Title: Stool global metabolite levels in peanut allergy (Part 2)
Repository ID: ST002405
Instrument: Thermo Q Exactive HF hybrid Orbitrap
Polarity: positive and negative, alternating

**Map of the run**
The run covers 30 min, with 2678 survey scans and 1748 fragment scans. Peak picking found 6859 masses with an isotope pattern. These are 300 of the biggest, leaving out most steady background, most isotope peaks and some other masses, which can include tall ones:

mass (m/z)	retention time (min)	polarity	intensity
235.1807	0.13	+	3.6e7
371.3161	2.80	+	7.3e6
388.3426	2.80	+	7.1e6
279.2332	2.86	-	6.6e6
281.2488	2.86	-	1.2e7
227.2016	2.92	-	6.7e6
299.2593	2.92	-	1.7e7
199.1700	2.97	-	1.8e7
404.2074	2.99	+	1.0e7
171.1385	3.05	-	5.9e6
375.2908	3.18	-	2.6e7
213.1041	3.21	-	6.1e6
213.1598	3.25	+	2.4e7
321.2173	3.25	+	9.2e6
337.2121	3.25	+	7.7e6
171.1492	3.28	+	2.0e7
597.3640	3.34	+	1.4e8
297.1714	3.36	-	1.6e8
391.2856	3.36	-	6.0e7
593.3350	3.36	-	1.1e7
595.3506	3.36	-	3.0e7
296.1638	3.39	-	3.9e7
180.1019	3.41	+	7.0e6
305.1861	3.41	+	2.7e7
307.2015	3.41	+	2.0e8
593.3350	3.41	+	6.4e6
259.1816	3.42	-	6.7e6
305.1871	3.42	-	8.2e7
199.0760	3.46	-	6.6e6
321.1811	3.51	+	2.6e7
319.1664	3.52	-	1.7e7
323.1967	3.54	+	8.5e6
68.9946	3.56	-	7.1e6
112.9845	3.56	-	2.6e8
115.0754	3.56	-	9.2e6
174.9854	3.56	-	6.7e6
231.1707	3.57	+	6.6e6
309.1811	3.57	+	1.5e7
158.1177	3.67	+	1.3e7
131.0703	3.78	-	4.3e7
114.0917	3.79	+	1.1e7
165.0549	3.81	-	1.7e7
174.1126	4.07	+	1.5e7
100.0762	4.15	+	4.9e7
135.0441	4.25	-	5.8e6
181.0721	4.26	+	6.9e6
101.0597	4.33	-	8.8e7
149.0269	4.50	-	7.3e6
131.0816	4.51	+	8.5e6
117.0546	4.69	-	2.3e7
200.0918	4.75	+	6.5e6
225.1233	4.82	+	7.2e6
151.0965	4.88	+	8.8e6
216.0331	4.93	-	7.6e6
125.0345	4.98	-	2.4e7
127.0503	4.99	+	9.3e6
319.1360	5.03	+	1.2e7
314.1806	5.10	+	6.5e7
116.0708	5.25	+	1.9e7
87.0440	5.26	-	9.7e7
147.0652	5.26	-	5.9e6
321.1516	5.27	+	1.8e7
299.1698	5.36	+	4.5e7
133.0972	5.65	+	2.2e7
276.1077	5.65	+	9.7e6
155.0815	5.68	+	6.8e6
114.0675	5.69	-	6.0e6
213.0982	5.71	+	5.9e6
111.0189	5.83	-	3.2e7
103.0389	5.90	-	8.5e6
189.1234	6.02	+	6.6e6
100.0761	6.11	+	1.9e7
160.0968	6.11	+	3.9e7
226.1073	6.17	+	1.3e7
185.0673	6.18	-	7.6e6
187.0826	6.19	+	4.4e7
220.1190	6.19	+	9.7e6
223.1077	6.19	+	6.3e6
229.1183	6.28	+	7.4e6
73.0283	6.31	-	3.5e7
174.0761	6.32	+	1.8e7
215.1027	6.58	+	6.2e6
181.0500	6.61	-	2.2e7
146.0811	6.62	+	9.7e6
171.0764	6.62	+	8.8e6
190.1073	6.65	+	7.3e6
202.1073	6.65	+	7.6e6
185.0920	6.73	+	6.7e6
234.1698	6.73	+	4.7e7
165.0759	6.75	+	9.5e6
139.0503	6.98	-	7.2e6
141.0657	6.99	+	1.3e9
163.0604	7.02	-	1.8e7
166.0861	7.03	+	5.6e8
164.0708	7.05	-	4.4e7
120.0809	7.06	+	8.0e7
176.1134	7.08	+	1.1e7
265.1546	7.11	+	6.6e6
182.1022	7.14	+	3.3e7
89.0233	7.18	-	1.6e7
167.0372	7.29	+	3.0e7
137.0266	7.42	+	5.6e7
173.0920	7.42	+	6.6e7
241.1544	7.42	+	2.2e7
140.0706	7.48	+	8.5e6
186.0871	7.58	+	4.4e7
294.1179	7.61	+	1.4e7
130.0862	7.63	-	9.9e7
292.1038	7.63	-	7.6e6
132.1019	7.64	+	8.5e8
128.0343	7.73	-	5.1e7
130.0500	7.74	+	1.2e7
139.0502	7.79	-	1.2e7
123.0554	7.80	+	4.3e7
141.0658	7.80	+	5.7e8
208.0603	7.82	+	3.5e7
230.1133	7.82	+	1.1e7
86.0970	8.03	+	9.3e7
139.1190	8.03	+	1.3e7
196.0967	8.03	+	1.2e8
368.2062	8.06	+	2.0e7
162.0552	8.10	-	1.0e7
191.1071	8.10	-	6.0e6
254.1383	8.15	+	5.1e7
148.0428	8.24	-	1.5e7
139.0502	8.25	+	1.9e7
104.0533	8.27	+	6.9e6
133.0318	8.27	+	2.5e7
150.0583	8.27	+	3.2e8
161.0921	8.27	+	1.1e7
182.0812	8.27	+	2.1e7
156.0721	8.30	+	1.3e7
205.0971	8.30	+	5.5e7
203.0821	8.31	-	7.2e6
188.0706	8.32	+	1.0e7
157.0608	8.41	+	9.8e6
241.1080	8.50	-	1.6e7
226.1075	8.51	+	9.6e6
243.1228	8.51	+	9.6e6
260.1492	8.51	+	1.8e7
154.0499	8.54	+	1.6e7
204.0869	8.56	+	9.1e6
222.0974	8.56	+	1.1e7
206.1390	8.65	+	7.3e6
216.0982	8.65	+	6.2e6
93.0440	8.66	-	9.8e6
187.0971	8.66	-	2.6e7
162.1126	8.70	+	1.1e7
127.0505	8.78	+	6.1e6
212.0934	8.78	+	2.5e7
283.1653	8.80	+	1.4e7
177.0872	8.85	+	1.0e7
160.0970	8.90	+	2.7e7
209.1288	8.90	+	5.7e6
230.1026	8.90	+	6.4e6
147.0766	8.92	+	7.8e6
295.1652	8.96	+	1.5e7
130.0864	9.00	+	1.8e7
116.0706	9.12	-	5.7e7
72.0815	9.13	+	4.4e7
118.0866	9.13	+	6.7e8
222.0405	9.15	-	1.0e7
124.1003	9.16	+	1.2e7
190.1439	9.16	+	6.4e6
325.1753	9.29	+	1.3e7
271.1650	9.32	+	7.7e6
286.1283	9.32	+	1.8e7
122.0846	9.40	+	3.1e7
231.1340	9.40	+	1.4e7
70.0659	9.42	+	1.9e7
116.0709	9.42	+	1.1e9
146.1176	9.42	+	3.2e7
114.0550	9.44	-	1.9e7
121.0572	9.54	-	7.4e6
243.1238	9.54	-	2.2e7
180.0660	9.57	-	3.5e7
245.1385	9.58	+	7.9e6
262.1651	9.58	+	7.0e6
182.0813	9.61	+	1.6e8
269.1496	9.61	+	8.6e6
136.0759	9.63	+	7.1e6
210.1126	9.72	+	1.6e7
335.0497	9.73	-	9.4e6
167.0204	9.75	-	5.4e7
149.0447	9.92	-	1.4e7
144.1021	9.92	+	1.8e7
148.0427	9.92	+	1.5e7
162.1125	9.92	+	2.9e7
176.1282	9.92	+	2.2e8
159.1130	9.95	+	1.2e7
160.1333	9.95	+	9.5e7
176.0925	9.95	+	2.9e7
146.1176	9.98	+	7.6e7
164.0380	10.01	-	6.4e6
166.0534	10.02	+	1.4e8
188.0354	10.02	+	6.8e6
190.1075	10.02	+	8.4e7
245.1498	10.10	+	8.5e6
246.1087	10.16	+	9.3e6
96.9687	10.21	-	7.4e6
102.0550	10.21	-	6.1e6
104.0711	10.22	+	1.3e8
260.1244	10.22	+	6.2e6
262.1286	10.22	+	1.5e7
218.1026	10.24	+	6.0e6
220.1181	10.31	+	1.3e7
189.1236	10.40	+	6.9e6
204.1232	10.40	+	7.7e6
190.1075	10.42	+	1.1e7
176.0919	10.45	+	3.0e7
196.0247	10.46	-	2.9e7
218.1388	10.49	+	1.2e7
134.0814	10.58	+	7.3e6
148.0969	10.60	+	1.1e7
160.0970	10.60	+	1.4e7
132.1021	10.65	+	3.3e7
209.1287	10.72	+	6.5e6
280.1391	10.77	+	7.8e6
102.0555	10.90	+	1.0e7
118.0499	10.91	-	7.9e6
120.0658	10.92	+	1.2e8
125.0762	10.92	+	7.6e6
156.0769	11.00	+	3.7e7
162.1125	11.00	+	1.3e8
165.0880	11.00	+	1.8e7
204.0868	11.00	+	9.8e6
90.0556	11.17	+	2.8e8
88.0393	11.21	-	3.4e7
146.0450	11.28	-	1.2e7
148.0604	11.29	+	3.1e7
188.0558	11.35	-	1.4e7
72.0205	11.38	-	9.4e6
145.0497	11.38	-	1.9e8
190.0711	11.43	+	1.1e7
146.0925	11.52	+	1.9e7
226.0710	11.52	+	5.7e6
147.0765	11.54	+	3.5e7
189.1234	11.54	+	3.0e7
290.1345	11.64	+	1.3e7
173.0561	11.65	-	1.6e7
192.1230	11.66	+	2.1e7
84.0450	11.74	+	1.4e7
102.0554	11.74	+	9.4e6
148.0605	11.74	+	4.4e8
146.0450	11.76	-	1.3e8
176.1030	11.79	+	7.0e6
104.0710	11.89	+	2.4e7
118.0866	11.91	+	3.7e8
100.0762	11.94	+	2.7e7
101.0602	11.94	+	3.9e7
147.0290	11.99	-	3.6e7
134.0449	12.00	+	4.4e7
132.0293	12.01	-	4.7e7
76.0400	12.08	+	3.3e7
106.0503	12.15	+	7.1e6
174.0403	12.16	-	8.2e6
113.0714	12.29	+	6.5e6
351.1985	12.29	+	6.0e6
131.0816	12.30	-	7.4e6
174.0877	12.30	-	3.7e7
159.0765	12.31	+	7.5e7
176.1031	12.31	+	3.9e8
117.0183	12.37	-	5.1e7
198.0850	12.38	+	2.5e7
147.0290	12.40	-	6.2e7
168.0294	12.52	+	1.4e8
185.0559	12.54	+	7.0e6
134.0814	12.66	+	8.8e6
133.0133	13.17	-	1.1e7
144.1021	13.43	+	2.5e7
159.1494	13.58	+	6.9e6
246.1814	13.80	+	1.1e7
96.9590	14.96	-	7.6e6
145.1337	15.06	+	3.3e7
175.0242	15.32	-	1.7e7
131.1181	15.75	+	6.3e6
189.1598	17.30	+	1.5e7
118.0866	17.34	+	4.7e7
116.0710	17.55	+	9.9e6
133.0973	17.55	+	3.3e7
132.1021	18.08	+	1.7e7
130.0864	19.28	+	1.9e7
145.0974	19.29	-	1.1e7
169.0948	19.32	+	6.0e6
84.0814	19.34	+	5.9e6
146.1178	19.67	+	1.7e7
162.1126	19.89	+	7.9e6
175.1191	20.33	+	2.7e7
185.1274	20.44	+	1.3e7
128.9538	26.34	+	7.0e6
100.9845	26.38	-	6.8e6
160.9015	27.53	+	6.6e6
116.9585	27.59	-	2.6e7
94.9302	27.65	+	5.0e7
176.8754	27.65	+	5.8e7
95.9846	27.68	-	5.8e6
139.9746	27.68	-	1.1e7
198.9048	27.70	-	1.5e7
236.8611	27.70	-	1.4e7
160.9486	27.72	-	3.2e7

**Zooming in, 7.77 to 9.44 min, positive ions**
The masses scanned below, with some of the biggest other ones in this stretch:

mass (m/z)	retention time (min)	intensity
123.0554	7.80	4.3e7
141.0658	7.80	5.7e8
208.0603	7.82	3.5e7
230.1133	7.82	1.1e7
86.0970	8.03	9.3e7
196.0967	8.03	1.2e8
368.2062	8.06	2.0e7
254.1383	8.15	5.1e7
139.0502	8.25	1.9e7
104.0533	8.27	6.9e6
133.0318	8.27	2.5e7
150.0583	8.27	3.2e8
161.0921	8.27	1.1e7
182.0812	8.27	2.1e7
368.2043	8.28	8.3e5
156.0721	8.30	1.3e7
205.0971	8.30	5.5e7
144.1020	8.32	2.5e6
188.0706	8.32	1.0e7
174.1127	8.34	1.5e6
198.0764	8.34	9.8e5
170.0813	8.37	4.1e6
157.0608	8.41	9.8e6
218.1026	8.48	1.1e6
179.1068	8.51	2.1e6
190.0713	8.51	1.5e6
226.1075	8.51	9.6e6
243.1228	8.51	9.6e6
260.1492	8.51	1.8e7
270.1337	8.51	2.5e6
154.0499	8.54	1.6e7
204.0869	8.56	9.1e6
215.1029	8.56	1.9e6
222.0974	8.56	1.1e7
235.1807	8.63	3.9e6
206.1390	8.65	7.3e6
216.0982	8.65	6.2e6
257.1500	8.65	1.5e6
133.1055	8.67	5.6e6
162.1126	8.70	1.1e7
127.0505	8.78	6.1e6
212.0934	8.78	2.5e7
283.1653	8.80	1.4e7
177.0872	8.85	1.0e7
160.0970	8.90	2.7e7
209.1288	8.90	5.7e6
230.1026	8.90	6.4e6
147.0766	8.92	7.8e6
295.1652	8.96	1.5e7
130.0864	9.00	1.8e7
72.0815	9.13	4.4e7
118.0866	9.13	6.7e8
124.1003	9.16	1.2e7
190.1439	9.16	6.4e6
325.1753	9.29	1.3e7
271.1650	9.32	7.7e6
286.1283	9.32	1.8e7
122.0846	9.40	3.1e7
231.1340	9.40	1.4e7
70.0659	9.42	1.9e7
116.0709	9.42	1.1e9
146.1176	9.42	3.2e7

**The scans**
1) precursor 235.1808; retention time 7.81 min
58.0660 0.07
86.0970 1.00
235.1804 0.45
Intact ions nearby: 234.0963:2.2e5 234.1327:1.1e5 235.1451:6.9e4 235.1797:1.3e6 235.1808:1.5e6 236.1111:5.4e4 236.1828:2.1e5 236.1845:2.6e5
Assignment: C14H23N2O+; most likely C14H22N2O as [M+H]+. No structure assigned.
Assigned peaks: 58.0660: C3H8N+; 86.0970: C5H12N+; 235.1804: precursor

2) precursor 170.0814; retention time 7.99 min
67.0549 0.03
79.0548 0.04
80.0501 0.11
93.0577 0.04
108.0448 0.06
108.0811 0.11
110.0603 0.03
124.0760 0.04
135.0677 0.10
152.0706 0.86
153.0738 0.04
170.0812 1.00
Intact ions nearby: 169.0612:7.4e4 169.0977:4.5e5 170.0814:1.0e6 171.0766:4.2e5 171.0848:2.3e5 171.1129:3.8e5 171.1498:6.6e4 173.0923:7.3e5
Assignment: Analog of 5-acetyl-2,6-dimethyl-2,3-dihydro-1H-pyridin-4-one (CC(=O)C1=C(C)NC(C)CC1=O); mass difference +1.9793, +O -CH2. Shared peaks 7, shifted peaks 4. Ion C8H12NO3+, neutral C8H11NO3. Treat the relationship as a lead only.
Assigned peaks: 79.0548: C6H7+; 80.0501: C5H6N+; 108.0448: C6H6NO+; 108.0811: C7H10N+; 110.0603: C6H8NO+; 124.0760: C7H10NO+; 135.0677: C8H9NO+•; 152.0706: C8H10NO2+; 170.0812: precursor

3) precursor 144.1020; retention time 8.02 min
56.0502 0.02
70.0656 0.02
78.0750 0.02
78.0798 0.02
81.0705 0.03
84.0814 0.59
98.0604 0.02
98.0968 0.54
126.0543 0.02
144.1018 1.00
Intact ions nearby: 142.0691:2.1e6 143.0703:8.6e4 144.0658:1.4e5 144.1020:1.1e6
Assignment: The ion is C7H14NO2+.
Assigned peaks: 81.0705: C6H9+; 84.0814: C5H10N+; 98.0968: C6H12N+; 144.1018: precursor

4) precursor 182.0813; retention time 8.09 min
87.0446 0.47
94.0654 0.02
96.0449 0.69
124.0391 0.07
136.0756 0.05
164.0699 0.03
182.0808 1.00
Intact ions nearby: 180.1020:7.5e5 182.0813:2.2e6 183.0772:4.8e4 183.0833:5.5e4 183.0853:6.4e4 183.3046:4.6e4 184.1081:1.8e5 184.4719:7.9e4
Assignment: The ion is C9H12NO3+.
Assigned peaks: 87.0446: C4H7O2+; 96.0449: C5H6NO+; 124.0391: C6H6NO2+; 136.0756: C8H10NO+; 164.0699: C9H10NO2+; 182.0808: precursor

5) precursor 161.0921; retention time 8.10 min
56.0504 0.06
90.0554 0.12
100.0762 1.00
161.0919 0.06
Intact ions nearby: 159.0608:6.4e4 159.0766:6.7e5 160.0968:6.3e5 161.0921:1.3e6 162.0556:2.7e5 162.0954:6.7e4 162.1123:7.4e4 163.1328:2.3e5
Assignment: C6H13N2O3+; most likely C6H12N2O3 as [M+H]+. No structure assigned.
Possible structures for C6H12N2O3 [M+H]+ (probability): 5-(carbamoylamino)pentanoic acid, NC(=O)NCCCCC(=O)O, p=0.35; not listed, p=0.65
Assigned peaks: 56.0504: C3H6N+; 90.0554: C3H8NO2+; 100.0762: C5H10NO+; 161.0919: precursor

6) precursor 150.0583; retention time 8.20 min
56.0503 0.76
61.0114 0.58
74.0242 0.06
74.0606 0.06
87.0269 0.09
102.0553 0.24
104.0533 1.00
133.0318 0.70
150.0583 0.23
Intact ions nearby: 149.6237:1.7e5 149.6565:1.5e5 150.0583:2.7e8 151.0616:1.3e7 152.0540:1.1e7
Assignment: Neutral formula C5H11NO2S ([M+H]+); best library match Methionine, SMILES CSCCC(N)C(=O)O. Isomers are not excluded.
Assigned peaks: 56.0503: C3H6N+; 61.0114: C2H5S+; 74.0242: C2H4NO2+; 74.0606: C3H8NO+; 87.0269: C4H7S+; 102.0553: C4H8NO2+; 104.0533: C4H10NS+; 133.0318: C5H9O2S+; 150.0583: precursor

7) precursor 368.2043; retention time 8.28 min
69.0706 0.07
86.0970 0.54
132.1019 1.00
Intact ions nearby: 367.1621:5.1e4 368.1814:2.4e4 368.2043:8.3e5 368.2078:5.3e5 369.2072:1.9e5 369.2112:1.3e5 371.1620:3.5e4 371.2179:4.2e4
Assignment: Candidate ion formulas, none certain: C19H30NO6+, score 0.28. Small ions: 86.0970 C5H12N+, 69.0706 C5H9+.

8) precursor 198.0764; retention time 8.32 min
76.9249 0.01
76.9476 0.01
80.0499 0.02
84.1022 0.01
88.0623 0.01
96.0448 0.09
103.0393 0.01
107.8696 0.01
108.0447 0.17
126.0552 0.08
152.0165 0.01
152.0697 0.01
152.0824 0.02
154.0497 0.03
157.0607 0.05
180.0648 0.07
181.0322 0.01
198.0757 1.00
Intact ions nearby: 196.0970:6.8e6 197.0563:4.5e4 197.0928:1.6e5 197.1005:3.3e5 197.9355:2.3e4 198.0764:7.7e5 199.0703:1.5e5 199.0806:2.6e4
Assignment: The ion is C9H12NO4+.
Assigned peaks: 80.0499: C5H6N+; 96.0448: C5H6NO+; 103.0393: C4H7O3+; 108.0447: C6H6NO+; 126.0552: C6H8NO2+; 154.0497: C7H8NO3+; 180.0648: C9H10NO3+; 198.0757: precursor

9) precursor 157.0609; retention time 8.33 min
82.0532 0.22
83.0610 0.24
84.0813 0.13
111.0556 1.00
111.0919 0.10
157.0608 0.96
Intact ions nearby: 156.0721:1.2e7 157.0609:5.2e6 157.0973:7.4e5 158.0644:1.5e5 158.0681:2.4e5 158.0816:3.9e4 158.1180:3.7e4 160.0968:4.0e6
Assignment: The ion is C6H9N2O3+. Class: Azoles.
Assigned peaks: 83.0610: C4H7N2+; 111.0556: C5H7N2O+; 157.0608: precursor

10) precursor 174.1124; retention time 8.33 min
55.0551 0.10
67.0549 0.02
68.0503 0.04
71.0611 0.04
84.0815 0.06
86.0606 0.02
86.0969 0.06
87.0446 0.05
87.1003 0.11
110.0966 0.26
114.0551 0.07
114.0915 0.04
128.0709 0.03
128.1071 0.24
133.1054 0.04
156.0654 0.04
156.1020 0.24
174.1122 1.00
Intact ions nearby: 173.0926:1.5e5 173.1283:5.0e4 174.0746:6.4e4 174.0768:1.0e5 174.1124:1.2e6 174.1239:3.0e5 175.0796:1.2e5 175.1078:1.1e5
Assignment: C8H16NO3+; most likely C8H15NO3 as [M+H]+. No structure assigned.
Possible structures for C8H15NO3 [M+H]+ (probability): CC(O)C(NC1CCC1)C(=O)O (in silico), p=0.14; C=CCCNC(C(=O)O)C(C)O (in silico), p=0.03; not listed, p=0.83
Assigned peaks: 55.0551: C4H7+; 67.0549: C5H7+; 68.0503: C4H6N+; 84.0815: C5H10N+; 86.0606: C4H8NO+; 86.0969: C5H12N+; 87.0446: C4H7O2+; 110.0966: C7H12N+; 114.0551: C5H8NO2+; 114.0915: C6H12NO+; 128.0709: C6H10NO2+; 128.1071: C7H14NO+; 156.1020: C8H14NO2+; 174.1122: precursor

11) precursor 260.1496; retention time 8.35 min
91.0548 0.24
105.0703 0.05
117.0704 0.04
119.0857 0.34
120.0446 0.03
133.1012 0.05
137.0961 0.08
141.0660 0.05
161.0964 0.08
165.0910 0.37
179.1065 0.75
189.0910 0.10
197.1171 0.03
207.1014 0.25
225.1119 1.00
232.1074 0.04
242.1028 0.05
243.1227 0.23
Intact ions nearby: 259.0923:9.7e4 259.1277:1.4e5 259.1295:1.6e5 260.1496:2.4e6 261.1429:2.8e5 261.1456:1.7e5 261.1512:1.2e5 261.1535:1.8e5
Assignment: The ion is C12H22NO5+.
Assigned peaks: 91.0548: C7H7+; 105.0703: C8H9+; 119.0857: C9H11+; 133.1012: C10H13+; 137.0961: C9H13O+; 161.0964: C11H13O+; 165.0910: C10H13O2+; 179.1065: C11H15O2+; 189.0910: C12H13O2+; 207.1014: C12H15O3+; 225.1119: C12H17O4+; 243.1227: C12H19O5+

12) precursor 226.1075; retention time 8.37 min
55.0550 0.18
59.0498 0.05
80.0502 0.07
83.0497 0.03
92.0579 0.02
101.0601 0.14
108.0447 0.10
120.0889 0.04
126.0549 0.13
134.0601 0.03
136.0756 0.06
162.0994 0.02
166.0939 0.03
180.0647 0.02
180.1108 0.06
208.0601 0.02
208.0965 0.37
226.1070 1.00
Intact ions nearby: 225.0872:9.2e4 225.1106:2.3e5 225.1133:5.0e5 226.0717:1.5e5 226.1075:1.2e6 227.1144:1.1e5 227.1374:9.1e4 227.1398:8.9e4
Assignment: C11H16NO4+; most likely C11H15NO4 as [M+H]+. No structure assigned.
Assigned peaks: 55.0550: C4H7+; 59.0498: C3H7O+; 80.0502: C5H6N+; 83.0497: C5H7O+; 101.0601: C5H9O2+; 108.0447: C6H6NO+; 126.0549: C6H8NO2+; 134.0601: C8H8NO+; 136.0756: C8H10NO+; 180.0647: C9H10NO3+; 208.0965: C11H14NO3+; 226.1070: precursor

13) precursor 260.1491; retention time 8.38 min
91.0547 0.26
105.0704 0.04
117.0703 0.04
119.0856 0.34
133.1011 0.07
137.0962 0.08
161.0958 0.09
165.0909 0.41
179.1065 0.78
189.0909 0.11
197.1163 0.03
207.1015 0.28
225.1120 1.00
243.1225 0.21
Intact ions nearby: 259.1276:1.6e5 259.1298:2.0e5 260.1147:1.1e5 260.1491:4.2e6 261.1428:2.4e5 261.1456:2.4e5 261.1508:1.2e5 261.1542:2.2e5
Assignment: The ion is C12H22NO5+.
Assigned peaks: 91.0547: C7H7+; 119.0856: C9H11+; 133.1011: C10H13+; 137.0962: C9H13O+; 161.0958: C11H13O+; 165.0909: C10H13O2+; 179.1065: C11H15O2+; 189.0909: C12H13O2+; 207.1015: C12H15O3+; 225.1120: C12H17O4+; 243.1225: C12H19O5+

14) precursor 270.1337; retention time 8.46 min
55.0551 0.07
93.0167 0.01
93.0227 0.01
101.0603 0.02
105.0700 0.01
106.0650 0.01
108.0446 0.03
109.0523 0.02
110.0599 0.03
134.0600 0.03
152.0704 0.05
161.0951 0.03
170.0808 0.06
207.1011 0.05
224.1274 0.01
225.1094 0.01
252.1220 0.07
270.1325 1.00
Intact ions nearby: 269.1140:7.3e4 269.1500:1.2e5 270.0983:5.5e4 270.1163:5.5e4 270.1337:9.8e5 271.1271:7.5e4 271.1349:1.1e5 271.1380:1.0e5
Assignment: Tentative composition C13H20NO5+.
Assigned peaks: 55.0551: C4H7+; 101.0603: C5H9O2+; 105.0700: C8H9+; 106.0650: C7H8N+; 108.0446: C6H6NO+; 109.0523: C6H7NO+•; 110.0599: C6H8NO+; 134.0600: C8H8NO+; 152.0704: C8H10NO2+; 170.0808: C8H12NO3+; 207.1011: C12H15O3+; 224.1274: C12H18NO3+; 252.1220: C13H18NO4+; 270.1325: precursor

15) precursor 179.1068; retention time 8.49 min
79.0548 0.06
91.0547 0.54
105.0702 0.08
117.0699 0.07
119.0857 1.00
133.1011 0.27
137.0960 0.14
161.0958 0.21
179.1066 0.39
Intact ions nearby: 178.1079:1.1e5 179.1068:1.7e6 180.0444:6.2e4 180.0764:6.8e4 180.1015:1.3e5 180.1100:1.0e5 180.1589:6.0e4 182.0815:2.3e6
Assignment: Elutes with scan 11, which has this ion among its fragments, so it may be a piece formed before the scan. Without that clue: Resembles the [M+H-H2O]+ spectrum of 3-hydroxy-4,6-nonadienoic acid (CCC=CC=CC(O)CC(=O)O, m/z 153.0910); the precursor differs by +C2H2. (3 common, 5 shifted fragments) That gives C11H15O2+. Most simply C2H2 more (two carbons and a double bond), position undetermined. The scaffold is a hypothesis.
Assigned peaks: 79.0548: C6H7+; 91.0547: C7H7+; 105.0702: C8H9+; 117.0699: C9H9+; 119.0857: C9H11+; 133.1011: C10H13+; 137.0960: C9H13O+; 161.0958: C11H13O+; 179.1066: precursor

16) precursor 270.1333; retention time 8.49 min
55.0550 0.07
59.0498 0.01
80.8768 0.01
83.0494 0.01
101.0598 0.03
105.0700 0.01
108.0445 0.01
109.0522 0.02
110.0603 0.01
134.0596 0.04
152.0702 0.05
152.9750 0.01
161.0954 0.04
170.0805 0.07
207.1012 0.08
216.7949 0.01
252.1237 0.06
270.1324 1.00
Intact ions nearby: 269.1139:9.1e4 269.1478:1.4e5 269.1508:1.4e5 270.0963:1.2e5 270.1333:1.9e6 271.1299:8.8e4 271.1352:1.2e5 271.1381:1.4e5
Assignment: Tentative composition C13H20NO5+.
Assigned peaks: 55.0550: C4H7+; 59.0498: C3H7O+; 83.0494: C5H7O+; 101.0598: C5H9O2+; 105.0700: C8H9+; 108.0445: C6H6NO+; 109.0522: C6H7NO+•; 110.0603: C6H8NO+; 134.0596: C8H8NO+; 152.0702: C8H10NO2+; 161.0954: C11H13O+; 170.0805: C8H12NO3+; 207.1012: C12H15O3+; 252.1237: C13H18NO4+; 270.1324: precursor

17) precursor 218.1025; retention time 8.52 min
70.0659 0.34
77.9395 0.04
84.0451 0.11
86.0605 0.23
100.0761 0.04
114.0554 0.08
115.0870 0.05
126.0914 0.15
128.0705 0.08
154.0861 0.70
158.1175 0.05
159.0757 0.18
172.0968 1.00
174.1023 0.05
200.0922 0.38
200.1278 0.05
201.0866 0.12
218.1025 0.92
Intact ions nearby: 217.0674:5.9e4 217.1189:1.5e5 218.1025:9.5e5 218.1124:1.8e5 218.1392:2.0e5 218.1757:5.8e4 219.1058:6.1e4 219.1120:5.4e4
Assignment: C9H16NO5+; most likely C9H15NO5 as [M+H]+. No structure assigned. Class: Carboxylic acids and derivatives.
Assigned peaks: 70.0659: C4H8N+; 84.0451: C4H6NO+; 86.0605: C4H8NO+; 114.0554: C5H8NO2+; 126.0914: C7H12NO+; 128.0705: C6H10NO2+; 154.0861: C8H12NO2+; 172.0968: C8H14NO3+; 200.0922: C9H14NO4+; 218.1025: precursor

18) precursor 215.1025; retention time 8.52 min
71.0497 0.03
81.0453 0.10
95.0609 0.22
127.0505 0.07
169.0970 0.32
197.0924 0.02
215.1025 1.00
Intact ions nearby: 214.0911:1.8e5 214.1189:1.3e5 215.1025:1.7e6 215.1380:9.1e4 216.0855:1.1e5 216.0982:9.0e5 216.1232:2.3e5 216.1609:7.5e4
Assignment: Tentative composition C9H15N2O4+.
Assigned peaks: 71.0497: C4H7O+; 81.0453: C4H5N2+; 95.0609: C5H7N2+; 127.0505: C5H7N2O2+; 169.0970: C8H13N2O2+; 197.0924: C9H13N2O3+; 215.1025: precursor

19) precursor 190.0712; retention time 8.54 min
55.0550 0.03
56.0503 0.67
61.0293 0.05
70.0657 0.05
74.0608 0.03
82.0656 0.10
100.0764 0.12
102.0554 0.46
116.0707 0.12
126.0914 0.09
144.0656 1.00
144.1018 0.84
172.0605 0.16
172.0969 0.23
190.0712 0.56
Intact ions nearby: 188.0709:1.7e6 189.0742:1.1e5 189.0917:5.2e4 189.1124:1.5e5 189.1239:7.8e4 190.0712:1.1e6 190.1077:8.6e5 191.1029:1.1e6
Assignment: C7H12NO5+; most likely C7H11NO5 as [M+H]+. No structure assigned.
Possible structures for C7H11NO5 [M+H]+ (probability): CC(=O)C(=O)NC(C(=O)O)C(C)O (in silico), p=0.06; 1-(carboxymethyl)-4-hydroxypyrrolidine-2-carboxylic acid, O=C(O)CN1CC(O)CC1C(=O)O, p=0.04; 2-keto-6 amino-pimelic acid, NC(CCCC(=O)C(=O)O)C(=O)O, p=0.03; not listed, p=0.87
Assigned peaks: 56.0503: C3H6N+; 61.0293: C2H5O2+; 70.0657: C4H8N+; 82.0656: C5H8N+; 100.0764: C5H10NO+; 102.0554: C4H8NO2+; 116.0707: C5H10NO2+; 144.0656: C6H10NO3+; 172.0605: C7H10NO4+; 190.0712: precursor

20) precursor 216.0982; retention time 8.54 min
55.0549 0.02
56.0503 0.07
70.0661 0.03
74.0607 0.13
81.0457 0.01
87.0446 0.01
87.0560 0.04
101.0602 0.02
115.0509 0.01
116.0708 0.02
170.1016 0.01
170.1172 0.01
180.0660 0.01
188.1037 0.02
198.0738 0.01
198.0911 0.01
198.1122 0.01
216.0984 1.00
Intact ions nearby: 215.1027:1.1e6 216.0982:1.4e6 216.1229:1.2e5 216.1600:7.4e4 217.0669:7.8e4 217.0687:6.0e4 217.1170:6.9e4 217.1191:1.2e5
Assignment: Tentative composition C8H14N3O4+.
Assigned peaks: 55.0549: C4H7+; 56.0503: C3H6N+; 70.0661: C4H8N+; 74.0607: C3H8NO+; 81.0457: C4H5N2+; 87.0446: C4H7O2+; 87.0560: C3H7N2O+; 101.0602: C5H9O2+; 115.0509: C4H7N2O2+; 116.0708: C5H10NO2+; 188.1037: C7H14N3O3+; 216.0984: precursor

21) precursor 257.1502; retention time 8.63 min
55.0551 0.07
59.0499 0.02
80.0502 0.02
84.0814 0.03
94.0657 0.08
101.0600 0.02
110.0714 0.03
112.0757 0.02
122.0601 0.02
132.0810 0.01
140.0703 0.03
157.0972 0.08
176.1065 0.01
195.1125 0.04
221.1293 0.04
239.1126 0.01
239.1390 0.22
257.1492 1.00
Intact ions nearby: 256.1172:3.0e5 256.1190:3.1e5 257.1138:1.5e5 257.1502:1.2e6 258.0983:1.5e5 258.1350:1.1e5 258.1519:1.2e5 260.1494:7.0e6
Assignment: C12H21N2O4+; most likely C12H20N2O4 as [M+H]+. No structure assigned.
Possible structures for C12H20N2O4 [M+H]+ (probability): O=C(O)CCCCN=CC=NCCCCC(=O)O (in silico), p=0.17; not listed, p=0.83
Assigned peaks: 55.0551: C4H7+; 59.0499: C3H7O+; 80.0502: C5H6N+; 84.0814: C5H10N+; 94.0657: C6H8N+; 101.0600: C5H9O2+; 112.0757: C6H10NO+; 122.0601: C7H8NO+; 132.0810: C9H10N+; 140.0703: C7H10NO2+; 157.0972: C7H13N2O2+; 176.1065: C11H14NO+; 195.1125: C10H15N2O2+; 221.1293: C12H17N2O2+; 239.1390: C12H19N2O3+; 257.1492: precursor

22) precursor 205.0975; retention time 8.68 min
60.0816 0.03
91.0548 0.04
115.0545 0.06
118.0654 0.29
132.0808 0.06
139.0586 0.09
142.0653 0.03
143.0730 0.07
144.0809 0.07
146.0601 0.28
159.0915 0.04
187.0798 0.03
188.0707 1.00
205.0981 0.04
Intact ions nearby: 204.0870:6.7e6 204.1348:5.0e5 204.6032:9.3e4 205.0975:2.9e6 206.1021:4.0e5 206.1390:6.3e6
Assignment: Putatively Tryptophan (C11H12N2O2, [M+H]+): NC(Cc1c[nH]c2ccccc12)C(=O)O Stereochemistry is not determined.
Assigned peaks: 91.0548: C7H7+; 115.0545: C9H7+; 118.0654: C8H8N+; 132.0808: C9H10N+; 142.0653: C10H8N+; 144.0809: C10H10N+; 146.0601: C9H8NO+; 159.0915: C10H11N2+ tryptophan immonium; 188.0707: C11H10NO2+; 205.0981: precursor

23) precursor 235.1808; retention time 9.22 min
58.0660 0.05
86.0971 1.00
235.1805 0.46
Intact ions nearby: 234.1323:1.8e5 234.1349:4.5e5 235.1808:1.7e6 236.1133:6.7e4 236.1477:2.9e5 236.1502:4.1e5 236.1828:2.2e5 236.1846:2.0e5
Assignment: C14H23N2O+; most likely C14H22N2O as [M+H]+. No structure assigned.
Assigned peaks: 58.0660: C3H8N+; 86.0971: C5H12N+; 235.1805: precursor

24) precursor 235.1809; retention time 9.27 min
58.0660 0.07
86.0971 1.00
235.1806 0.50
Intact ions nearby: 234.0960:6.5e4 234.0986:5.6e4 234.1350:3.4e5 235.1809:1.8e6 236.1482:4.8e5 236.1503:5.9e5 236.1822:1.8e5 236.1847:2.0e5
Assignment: C14H23N2O+; most likely C14H22N2O as [M+H]+. No structure assigned.
Assigned peaks: 58.0660: C3H8N+; 86.0971: C5H12N+; 235.1806: precursor

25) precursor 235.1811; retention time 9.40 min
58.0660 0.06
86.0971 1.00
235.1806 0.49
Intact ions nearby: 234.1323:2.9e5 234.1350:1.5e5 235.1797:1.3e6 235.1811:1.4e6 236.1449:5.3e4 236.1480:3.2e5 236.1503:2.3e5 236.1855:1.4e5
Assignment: C14H23N2O+; most likely C14H22N2O as [M+H]+. No structure assigned.
Assigned peaks: 58.0660: C3H8N+; 86.0971: C5H12N+; 235.1806: precursor

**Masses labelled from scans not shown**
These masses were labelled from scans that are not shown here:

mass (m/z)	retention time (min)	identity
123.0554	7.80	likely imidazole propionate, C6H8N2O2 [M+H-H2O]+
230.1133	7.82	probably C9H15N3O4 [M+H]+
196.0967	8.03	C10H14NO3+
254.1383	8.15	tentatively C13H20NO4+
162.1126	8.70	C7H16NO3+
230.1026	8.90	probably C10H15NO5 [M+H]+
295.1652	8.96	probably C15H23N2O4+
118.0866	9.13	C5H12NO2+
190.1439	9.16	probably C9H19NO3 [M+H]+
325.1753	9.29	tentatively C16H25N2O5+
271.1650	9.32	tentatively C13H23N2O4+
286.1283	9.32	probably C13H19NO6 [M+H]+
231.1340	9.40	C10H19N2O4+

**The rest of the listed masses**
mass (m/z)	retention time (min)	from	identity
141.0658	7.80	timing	probably [M+H]+ of the molecule that gives 123.0554 (likely imidazole propionate)
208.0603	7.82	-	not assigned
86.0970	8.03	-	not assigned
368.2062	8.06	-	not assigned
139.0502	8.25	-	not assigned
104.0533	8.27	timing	probably an in-source fragment of the molecule that gives 150.0583 (putatively Methionine)
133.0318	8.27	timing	probably [M+H-NH3]+ of the molecule that gives 150.0583 (putatively Methionine)
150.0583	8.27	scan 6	putatively Methionine, C5H11NO2S [M+H]+
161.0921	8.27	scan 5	probably C6H12N2O3 [M+H]+
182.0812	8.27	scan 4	C9H12NO3+
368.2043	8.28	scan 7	not assigned
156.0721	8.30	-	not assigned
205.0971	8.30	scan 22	putatively Tryptophan, C11H12N2O2 [M+H]+
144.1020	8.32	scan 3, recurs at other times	C7H14NO2+ (perhaps background, or a peak's tail)
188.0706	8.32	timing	probably [M+H-NH3]+ of the molecule that gives 205.0971 (putatively Tryptophan)
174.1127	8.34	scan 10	probably C8H15NO3 [M+H]+
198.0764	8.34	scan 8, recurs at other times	C9H12NO4+ (perhaps background, or a peak's tail)
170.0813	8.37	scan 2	C8H12NO3+
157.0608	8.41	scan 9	C6H9N2O3+
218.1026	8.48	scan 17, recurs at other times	probably C9H15NO5 [M+H]+ (perhaps background, or a peak's tail)
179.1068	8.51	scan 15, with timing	C11H15O2+, probably an in-source fragment of the molecule that gives 260.1492 (C12H22NO5+)
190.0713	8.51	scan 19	probably C7H11NO5 [M+H]+
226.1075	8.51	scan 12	probably C11H15NO4 [M+H]+
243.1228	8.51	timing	probably an in-source fragment of the molecule that gives 260.1492 (C12H22NO5+)
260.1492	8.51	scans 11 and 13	C12H22NO5+
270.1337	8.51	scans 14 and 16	tentatively C13H20NO5+
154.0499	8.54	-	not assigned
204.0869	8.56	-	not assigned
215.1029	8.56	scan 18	tentatively C9H15N2O4+
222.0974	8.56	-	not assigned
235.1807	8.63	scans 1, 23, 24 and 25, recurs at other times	probably C14H22N2O [M+H]+ (perhaps background, or a peak's tail)
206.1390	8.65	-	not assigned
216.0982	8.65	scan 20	tentatively C8H14N3O4+
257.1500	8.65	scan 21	probably C12H20N2O4 [M+H]+
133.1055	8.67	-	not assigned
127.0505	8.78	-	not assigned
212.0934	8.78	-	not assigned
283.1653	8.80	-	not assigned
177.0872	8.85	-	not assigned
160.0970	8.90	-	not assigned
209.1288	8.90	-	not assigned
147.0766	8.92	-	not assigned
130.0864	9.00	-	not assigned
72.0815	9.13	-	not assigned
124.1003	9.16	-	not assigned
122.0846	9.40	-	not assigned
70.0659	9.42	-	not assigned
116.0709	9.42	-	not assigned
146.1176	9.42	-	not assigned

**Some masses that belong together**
- At 7.80 min, 2 masses probably come from one molecule, likely imidazole propionate (C6H8N2O2): 123.0554 [M+H-H2O]+ and 141.0658 [M+H]+.
- At 8.27 min, 3 masses probably come from one molecule, putatively Methionine (C5H11NO2S): 150.0583 [M+H]+, 133.0318 [M+H-NH3]+ and 104.0533 fragment.
- At 8.30 min, 2 masses probably come from one molecule, putatively Tryptophan (C11H12N2O2): 205.0971 [M+H]+ and 188.0706 [M+H-NH3]+.